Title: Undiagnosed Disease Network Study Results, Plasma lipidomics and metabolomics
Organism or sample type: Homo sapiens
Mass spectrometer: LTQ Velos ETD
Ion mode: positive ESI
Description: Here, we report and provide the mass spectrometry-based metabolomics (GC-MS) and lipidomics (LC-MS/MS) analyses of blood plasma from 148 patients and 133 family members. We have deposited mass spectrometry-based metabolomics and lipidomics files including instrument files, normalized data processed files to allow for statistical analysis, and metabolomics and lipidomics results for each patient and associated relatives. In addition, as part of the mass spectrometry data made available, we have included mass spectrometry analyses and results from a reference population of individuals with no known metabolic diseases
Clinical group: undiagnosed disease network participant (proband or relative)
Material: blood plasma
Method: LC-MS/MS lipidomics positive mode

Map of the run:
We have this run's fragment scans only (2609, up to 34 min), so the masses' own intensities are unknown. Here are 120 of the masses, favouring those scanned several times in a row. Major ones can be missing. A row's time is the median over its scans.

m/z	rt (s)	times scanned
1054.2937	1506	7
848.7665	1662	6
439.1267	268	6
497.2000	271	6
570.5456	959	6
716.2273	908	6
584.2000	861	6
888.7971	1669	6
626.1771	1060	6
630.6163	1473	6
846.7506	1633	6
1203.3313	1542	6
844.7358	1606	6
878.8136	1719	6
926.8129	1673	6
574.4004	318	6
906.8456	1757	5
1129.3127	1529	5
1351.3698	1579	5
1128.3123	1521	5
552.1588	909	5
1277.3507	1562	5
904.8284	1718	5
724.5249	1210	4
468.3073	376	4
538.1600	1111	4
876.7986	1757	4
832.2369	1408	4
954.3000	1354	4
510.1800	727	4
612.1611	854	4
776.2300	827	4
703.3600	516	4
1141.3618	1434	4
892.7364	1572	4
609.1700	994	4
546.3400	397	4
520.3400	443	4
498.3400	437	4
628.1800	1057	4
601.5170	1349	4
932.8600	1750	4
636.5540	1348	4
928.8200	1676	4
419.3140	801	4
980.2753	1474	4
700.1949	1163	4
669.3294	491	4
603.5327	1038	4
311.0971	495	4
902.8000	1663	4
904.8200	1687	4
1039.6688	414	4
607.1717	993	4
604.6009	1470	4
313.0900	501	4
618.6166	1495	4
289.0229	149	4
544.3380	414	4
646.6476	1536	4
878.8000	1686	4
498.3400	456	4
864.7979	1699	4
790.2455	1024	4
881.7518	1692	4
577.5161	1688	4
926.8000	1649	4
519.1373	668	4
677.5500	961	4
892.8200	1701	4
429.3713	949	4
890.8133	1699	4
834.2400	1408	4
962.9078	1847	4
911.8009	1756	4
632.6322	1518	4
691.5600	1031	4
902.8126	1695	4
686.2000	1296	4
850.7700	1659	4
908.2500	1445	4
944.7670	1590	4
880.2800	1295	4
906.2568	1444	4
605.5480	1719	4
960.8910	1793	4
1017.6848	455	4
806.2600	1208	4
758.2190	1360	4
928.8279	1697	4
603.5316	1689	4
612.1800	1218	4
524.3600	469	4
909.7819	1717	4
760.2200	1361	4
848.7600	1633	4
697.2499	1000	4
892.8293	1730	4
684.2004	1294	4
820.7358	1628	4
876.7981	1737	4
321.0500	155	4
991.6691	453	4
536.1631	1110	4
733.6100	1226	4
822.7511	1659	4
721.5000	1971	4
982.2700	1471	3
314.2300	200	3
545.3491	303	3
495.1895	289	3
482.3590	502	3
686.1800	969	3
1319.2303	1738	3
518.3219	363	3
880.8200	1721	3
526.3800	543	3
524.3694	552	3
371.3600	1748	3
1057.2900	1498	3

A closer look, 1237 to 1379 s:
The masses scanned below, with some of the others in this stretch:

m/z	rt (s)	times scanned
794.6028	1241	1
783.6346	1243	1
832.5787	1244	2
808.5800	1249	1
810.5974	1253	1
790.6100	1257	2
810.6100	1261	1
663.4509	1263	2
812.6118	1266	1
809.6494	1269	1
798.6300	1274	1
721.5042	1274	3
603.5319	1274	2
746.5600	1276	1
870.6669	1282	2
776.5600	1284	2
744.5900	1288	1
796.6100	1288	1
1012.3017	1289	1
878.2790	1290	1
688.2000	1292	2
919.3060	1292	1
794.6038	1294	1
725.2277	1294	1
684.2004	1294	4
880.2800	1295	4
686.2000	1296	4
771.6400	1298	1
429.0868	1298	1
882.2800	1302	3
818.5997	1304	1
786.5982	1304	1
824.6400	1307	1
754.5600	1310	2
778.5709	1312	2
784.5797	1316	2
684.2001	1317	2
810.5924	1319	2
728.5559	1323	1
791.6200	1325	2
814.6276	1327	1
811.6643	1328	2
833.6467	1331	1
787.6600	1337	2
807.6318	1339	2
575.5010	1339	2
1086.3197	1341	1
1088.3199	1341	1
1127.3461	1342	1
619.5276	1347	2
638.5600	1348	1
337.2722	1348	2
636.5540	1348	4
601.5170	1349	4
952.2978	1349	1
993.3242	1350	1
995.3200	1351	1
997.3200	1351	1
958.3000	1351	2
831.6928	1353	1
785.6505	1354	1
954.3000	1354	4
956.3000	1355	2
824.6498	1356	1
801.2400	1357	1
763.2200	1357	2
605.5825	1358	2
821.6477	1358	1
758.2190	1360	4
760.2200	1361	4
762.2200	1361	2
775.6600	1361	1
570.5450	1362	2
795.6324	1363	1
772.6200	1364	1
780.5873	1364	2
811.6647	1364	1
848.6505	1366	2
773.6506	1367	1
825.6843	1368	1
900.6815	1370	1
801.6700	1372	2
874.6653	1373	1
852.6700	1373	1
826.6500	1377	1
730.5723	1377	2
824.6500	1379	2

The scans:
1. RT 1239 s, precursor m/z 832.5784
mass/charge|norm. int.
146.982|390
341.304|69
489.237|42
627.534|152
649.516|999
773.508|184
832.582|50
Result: Tentatively the lipid PC 38:4 (C46H84NO8P, [M+Na]+).
Fragment ions:
146.982: C2H5NaO4P+
341.304: C21H41O3+
489.237: C25H39NaO6P+
773.508: C43H75NaO8P+
832.582: precursor

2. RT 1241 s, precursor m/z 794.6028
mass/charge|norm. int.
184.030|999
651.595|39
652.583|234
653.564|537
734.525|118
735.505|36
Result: Likely the lipid PC O-38:5 (C46H84NO7P, [M+H]+). This scan alone may not settle the call.
Fragment ions:
653.564: C40H78O4P+
734.525: C43H75O7P+•

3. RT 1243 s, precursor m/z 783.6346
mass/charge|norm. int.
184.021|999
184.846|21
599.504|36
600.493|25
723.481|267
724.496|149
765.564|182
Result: Ion formula probably C45H88N2O6P+. This scan alone may not settle the call. Much of the strong signal is not assigned to this ion.

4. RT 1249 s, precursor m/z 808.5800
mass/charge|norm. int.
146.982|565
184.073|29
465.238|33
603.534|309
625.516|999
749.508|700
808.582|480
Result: Ion formula probably C44H84NNaO8P+. Class: Glycerophospholipids.
Fragment ions:
146.982: C2H5NaO4P+
603.534: C39H71O4+
749.508: C41H75NaO8P+
808.582: precursor

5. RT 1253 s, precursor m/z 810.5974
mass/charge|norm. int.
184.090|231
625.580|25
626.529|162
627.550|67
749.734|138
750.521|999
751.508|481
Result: Composition C46H85NO8P+; not identified further.

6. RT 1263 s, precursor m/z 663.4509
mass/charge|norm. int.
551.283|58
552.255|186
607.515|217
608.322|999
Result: Composition C42H64O4P+; not identified further. This scan alone may not settle the call. Much of the strong signal is not assigned to this ion.

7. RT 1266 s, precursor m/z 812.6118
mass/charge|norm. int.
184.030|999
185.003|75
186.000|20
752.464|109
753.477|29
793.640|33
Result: C46H87NO8P+; most likely C46H86NO8P as [M+H]+. No structure assigned. Class: Glycerophospholipids. This scan alone may not settle the call.

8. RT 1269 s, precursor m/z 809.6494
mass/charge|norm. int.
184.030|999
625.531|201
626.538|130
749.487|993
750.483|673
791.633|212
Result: Ion formula probably C47H90N2O6P+. This scan alone may not settle the call. Much of the strong signal is not assigned to this ion.

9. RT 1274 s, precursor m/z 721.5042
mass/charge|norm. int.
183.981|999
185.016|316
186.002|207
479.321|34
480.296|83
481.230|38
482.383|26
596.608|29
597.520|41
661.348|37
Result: Ion formula probably C38H73O12+. This scan alone may not settle the call. Much of the strong signal is not assigned to this ion.

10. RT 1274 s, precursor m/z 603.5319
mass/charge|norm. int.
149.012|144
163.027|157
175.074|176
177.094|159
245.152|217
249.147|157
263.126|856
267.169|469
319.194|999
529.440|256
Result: Ion formula probably C39H71O4+.

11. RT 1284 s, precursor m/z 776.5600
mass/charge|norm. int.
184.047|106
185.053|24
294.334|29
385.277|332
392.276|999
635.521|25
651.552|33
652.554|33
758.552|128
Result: Ion formula probably C45H79NO7P+. This scan alone may not settle the call.

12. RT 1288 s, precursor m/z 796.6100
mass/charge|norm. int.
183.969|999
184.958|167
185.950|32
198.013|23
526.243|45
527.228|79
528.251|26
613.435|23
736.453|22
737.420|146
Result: Ion formula probably C46H85NO7P+. What was isolated is the M+2 isotope of that ion.

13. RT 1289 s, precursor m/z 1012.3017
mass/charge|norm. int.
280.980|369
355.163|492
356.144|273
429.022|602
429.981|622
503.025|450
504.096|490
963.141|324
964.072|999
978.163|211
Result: Reads as siloxane background ion. This scan alone may not settle the call.

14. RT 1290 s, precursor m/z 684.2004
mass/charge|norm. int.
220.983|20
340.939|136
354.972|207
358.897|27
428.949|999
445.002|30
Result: Reads as siloxane background ion. This scan alone may not settle the call.

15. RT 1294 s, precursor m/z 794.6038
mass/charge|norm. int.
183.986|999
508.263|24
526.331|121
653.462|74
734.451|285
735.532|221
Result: Ion formula probably C46H85NO7P+. This scan alone may not settle the call.

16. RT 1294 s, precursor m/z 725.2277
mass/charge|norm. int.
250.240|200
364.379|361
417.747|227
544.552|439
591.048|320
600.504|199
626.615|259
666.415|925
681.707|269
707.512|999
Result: Ion formula probably C33H41O18+. This scan alone may not settle the call. Much of the strong signal is not assigned to this ion.

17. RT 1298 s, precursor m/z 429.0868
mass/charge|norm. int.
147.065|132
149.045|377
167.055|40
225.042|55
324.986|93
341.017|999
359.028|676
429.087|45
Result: Reads as siloxane background ion.

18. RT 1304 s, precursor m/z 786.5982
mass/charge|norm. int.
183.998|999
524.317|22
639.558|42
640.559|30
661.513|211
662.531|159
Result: Ion formula probably C44H85NO8P+. Much of the strong signal is not assigned to this ion.

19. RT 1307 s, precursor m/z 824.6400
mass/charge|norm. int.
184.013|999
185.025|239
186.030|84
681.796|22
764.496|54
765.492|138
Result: Tentatively the lipid PC O-40:5 (C48H88NO7P, [M+H]+). What was isolated is the M+2 isotope of that ion.

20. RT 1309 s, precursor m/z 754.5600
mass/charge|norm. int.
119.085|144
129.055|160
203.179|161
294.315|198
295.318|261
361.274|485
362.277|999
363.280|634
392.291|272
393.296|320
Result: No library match. Formula: undetermined. Fragments with one fitting formula: 129.055 C6H9O3+, 119.085 C9H11+.

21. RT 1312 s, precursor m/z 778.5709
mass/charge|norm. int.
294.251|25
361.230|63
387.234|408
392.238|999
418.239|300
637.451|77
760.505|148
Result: Ion formula probably C45H81NO7P+. This scan alone may not settle the call.
Fragment ions:
392.238: C29H30N+

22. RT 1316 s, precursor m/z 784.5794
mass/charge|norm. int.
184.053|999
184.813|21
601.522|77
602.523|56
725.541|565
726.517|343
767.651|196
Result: Ion formula probably C42H84NNaO8P+. Class: Glycerophospholipids.
Fragment ions:
725.541: C40H79NaO7P+

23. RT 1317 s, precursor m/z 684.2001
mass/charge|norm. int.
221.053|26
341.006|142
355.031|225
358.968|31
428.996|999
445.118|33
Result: Reads as siloxane background ion. This scan alone may not settle the call.

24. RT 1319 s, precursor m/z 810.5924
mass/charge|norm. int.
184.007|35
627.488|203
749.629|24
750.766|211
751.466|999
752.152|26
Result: Ion formula probably C44H86NNaO8P+. This scan alone may not settle the call. Much of the strong signal is not assigned to this ion.

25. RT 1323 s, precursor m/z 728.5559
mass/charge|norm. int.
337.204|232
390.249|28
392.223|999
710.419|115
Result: Ion formula probably C41H79NO7P+. This scan alone may not settle the call.

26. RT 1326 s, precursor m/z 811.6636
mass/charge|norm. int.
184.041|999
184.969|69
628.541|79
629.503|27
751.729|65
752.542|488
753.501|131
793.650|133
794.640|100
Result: Tentatively the lipid SM 40:0;O2 (C45H93N2O6P, [M+Na]+). This scan alone may not settle the call.
Fragment ions:
794.640: C45H90NNaO6P+

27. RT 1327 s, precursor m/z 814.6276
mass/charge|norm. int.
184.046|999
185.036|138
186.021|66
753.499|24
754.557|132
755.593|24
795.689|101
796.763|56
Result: Ion formula probably C46H89NO8P+. This scan alone may not settle the call.

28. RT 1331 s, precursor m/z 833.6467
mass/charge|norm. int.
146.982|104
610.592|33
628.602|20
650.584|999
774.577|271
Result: Comes out with scan 26, and together they fit one molecule, C45H93N2O6P, as [M+Na]+ there and [M+2Na-H]+ here. Without that clue: Likely the lipid SM 42:3;O2 (C47H91N2O6P, [M+Na]+).
Fragment ions:
146.982: C2H5NaO4P+
774.577: C44H82NNaO6P+

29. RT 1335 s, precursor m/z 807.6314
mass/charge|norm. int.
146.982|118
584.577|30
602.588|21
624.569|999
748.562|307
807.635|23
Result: Tentatively the lipid SM 40:2;O2 (C45H89N2O6P, [M+Na]+).
Fragment ions:
146.982: C2H5NaO4P+
748.562: C42H80NNaO6P+
807.635: precursor

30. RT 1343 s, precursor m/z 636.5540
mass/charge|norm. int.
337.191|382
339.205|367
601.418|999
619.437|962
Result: Ion formula probably C39H74NO5+. This scan alone may not settle the call. Much of the strong signal is not assigned to this ion.

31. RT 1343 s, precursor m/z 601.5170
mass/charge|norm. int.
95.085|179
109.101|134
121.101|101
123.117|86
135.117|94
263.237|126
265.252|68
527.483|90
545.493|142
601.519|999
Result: Ion formula probably C39H69O4+.
Fragment ions:
95.085: C7H11+
109.101: C8H13+
121.101: C9H13+
123.117: C9H15+
135.117: C10H15+
263.237: C18H31O+
265.252: C18H33O+
527.483: C36H63O2+
545.493: C36H65O3+
601.519: precursor

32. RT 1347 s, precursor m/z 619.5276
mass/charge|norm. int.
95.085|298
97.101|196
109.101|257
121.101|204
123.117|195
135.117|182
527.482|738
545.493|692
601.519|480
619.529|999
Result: Ion formula probably C39H71O5+.
Fragment ions:
95.085: C7H11+
97.101: C7H13+
109.101: C8H13+
121.101: C9H13+
123.117: C9H15+
135.117: C10H15+
527.482: C36H63O2+
545.493: C36H65O3+
601.519: C39H69O4+
619.529: precursor

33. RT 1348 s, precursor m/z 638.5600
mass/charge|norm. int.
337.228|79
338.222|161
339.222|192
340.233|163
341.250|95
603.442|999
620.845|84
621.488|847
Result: Reads as inorganic or metal-containing ion. This scan alone may not settle the call.

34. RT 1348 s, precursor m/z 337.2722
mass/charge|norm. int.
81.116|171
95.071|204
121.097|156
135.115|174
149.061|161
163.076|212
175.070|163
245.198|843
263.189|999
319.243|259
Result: Composition C21H37O3+; not identified further. This scan alone may not settle the call. Much of the strong signal is not assigned to this ion.

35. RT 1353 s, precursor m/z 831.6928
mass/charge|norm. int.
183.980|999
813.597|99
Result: Ion formula probably C47H96N2O7P+. This scan alone may not settle the call.

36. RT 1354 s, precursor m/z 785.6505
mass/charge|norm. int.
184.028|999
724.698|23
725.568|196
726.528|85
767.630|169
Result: C45H90N2O6P+; most likely C45H89N2O6P as [M+H]+. No structure assigned.
Fragment ions:
184.028: C8H9O3P+•
725.568: C42H80NO6P+•

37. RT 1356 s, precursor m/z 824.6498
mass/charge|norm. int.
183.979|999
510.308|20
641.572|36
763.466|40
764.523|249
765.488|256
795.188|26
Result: Ion formula probably C48H91NO7P+. This scan alone may not settle the call.

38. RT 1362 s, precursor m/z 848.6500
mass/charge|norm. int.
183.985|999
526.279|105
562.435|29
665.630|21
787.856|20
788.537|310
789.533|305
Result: Ion formula probably C50H91NO7P+. This scan alone may not settle the call. Much of the strong signal is not assigned to this ion.

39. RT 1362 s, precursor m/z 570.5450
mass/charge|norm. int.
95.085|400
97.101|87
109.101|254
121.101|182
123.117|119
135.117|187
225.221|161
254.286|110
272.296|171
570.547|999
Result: Ion formula probably C35H72NO4+. This scan alone may not settle the call.
Fragment ions:
95.085: C7H11+
97.101: C7H13+
109.101: C8H13+
121.101: C9H13+
123.117: C9H15+
135.117: C10H15+
225.221: C15H29O+
570.547: precursor

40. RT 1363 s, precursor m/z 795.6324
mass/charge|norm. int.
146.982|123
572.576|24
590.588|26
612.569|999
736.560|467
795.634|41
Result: C44H89N2NaO6P+; most likely C44H89N2O6P as [M+Na]+. No structure assigned. Class: Sphingolipids.
Fragment ions:
146.982: C2H5NaO4P+
736.560: C41H80NNaO6P+
795.634: precursor

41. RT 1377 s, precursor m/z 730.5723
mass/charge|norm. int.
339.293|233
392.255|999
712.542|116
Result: Composition C41H81NO7P+; not identified further. Class: Glycerophospholipids.
Fragment ions:
392.255: C19H39NO5P+
712.542: C41H77O7P+•

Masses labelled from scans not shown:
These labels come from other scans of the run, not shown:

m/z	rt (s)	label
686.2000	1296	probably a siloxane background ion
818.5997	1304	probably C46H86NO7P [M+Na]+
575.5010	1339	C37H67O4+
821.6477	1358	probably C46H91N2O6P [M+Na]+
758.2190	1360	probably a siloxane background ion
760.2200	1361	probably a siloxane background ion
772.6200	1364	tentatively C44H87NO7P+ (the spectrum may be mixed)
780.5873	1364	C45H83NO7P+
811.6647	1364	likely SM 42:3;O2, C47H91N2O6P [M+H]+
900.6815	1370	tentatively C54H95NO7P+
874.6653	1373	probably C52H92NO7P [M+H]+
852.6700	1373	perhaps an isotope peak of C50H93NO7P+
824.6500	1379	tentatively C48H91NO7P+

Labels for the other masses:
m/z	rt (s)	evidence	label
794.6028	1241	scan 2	likely PC O-38:5, C46H84NO7P [M+H]+
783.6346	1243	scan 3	tentatively C45H88N2O6P+ (the spectrum may be mixed)
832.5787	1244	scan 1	tentatively PC 38:4, C46H84NO8P [M+Na]+
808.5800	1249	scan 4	tentatively C44H84NNaO8P+
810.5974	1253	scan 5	probably C46H85NO8P+
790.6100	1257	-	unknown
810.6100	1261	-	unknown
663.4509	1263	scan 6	probably C42H64O4P+ (the spectrum may be mixed)
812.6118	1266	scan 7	probably C46H86NO8P [M+H]+
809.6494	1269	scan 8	tentatively C47H90N2O6P+ (the spectrum may be mixed)
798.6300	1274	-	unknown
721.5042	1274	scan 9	tentatively C38H73O12+ (the spectrum may be mixed)
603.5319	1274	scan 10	tentatively C39H71O4+
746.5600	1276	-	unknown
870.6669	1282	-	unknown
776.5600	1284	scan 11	tentatively C45H79NO7P+
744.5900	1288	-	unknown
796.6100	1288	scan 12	perhaps an isotope peak of C46H85NO7P+
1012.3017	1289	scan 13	probably a siloxane background ion
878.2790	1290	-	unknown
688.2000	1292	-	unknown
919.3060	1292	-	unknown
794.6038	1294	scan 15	tentatively C46H85NO7P+
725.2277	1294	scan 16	tentatively C33H41O18+ (the spectrum may be mixed)
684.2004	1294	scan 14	probably a siloxane background ion
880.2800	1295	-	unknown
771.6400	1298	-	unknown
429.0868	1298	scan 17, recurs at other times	probably a siloxane background ion (perhaps background, or a peak's tail)
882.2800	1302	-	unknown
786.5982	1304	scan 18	tentatively C44H85NO8P+ (the spectrum may be mixed)
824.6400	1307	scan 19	perhaps an isotope peak of C48H89NO7P+
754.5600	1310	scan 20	unknown
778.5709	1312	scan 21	tentatively C45H81NO7P+
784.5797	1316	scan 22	tentatively C42H84NNaO8P+
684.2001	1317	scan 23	probably a siloxane background ion
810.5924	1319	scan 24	tentatively C44H86NNaO8P+ (the spectrum may be mixed)
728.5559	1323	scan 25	tentatively C41H79NO7P+
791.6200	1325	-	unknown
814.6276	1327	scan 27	tentatively C46H89NO8P+
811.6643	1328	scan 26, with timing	tentatively SM 40:0;O2, C45H93N2O6P [M+Na]+, though it may just be [M+H]+ of the molecule that gives 833.6467 (likely SM 42:3;O2)
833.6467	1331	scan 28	likely SM 42:3;O2, C47H91N2O6P [M+Na]+
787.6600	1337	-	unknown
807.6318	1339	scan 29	tentatively SM 40:2;O2, C45H89N2O6P [M+Na]+
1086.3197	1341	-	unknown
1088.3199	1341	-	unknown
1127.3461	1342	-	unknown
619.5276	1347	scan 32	tentatively C39H71O5+
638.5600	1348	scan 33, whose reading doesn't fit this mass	unknown
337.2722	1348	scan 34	probably C21H37O3+ (the spectrum may be mixed)
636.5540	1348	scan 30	tentatively C39H74NO5+ (the spectrum may be mixed)
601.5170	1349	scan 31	tentatively C39H69O4+
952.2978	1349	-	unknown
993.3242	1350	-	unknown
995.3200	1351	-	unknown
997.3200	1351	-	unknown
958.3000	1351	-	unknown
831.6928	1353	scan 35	tentatively C47H96N2O7P+
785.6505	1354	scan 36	probably C45H89N2O6P [M+H]+
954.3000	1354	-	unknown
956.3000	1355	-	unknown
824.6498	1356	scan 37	tentatively C48H91NO7P+
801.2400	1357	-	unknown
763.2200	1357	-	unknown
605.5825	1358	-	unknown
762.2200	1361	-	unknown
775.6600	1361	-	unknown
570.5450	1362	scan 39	tentatively C35H72NO4+
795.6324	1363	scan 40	probably C44H89N2O6P [M+Na]+
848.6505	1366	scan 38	tentatively C50H91NO7P+ (the spectrum may be mixed)
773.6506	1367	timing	probably [M+H]+ of the molecule that gives 795.6324 (C44H89N2O6P)
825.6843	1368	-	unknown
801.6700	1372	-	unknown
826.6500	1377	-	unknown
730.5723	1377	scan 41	C41H81NO7P+

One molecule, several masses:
- At 1363 s, 2 masses probably come from one molecule, C44H89N2O6P: 795.6324 [M+Na]+ and 773.6506 [M+H]+.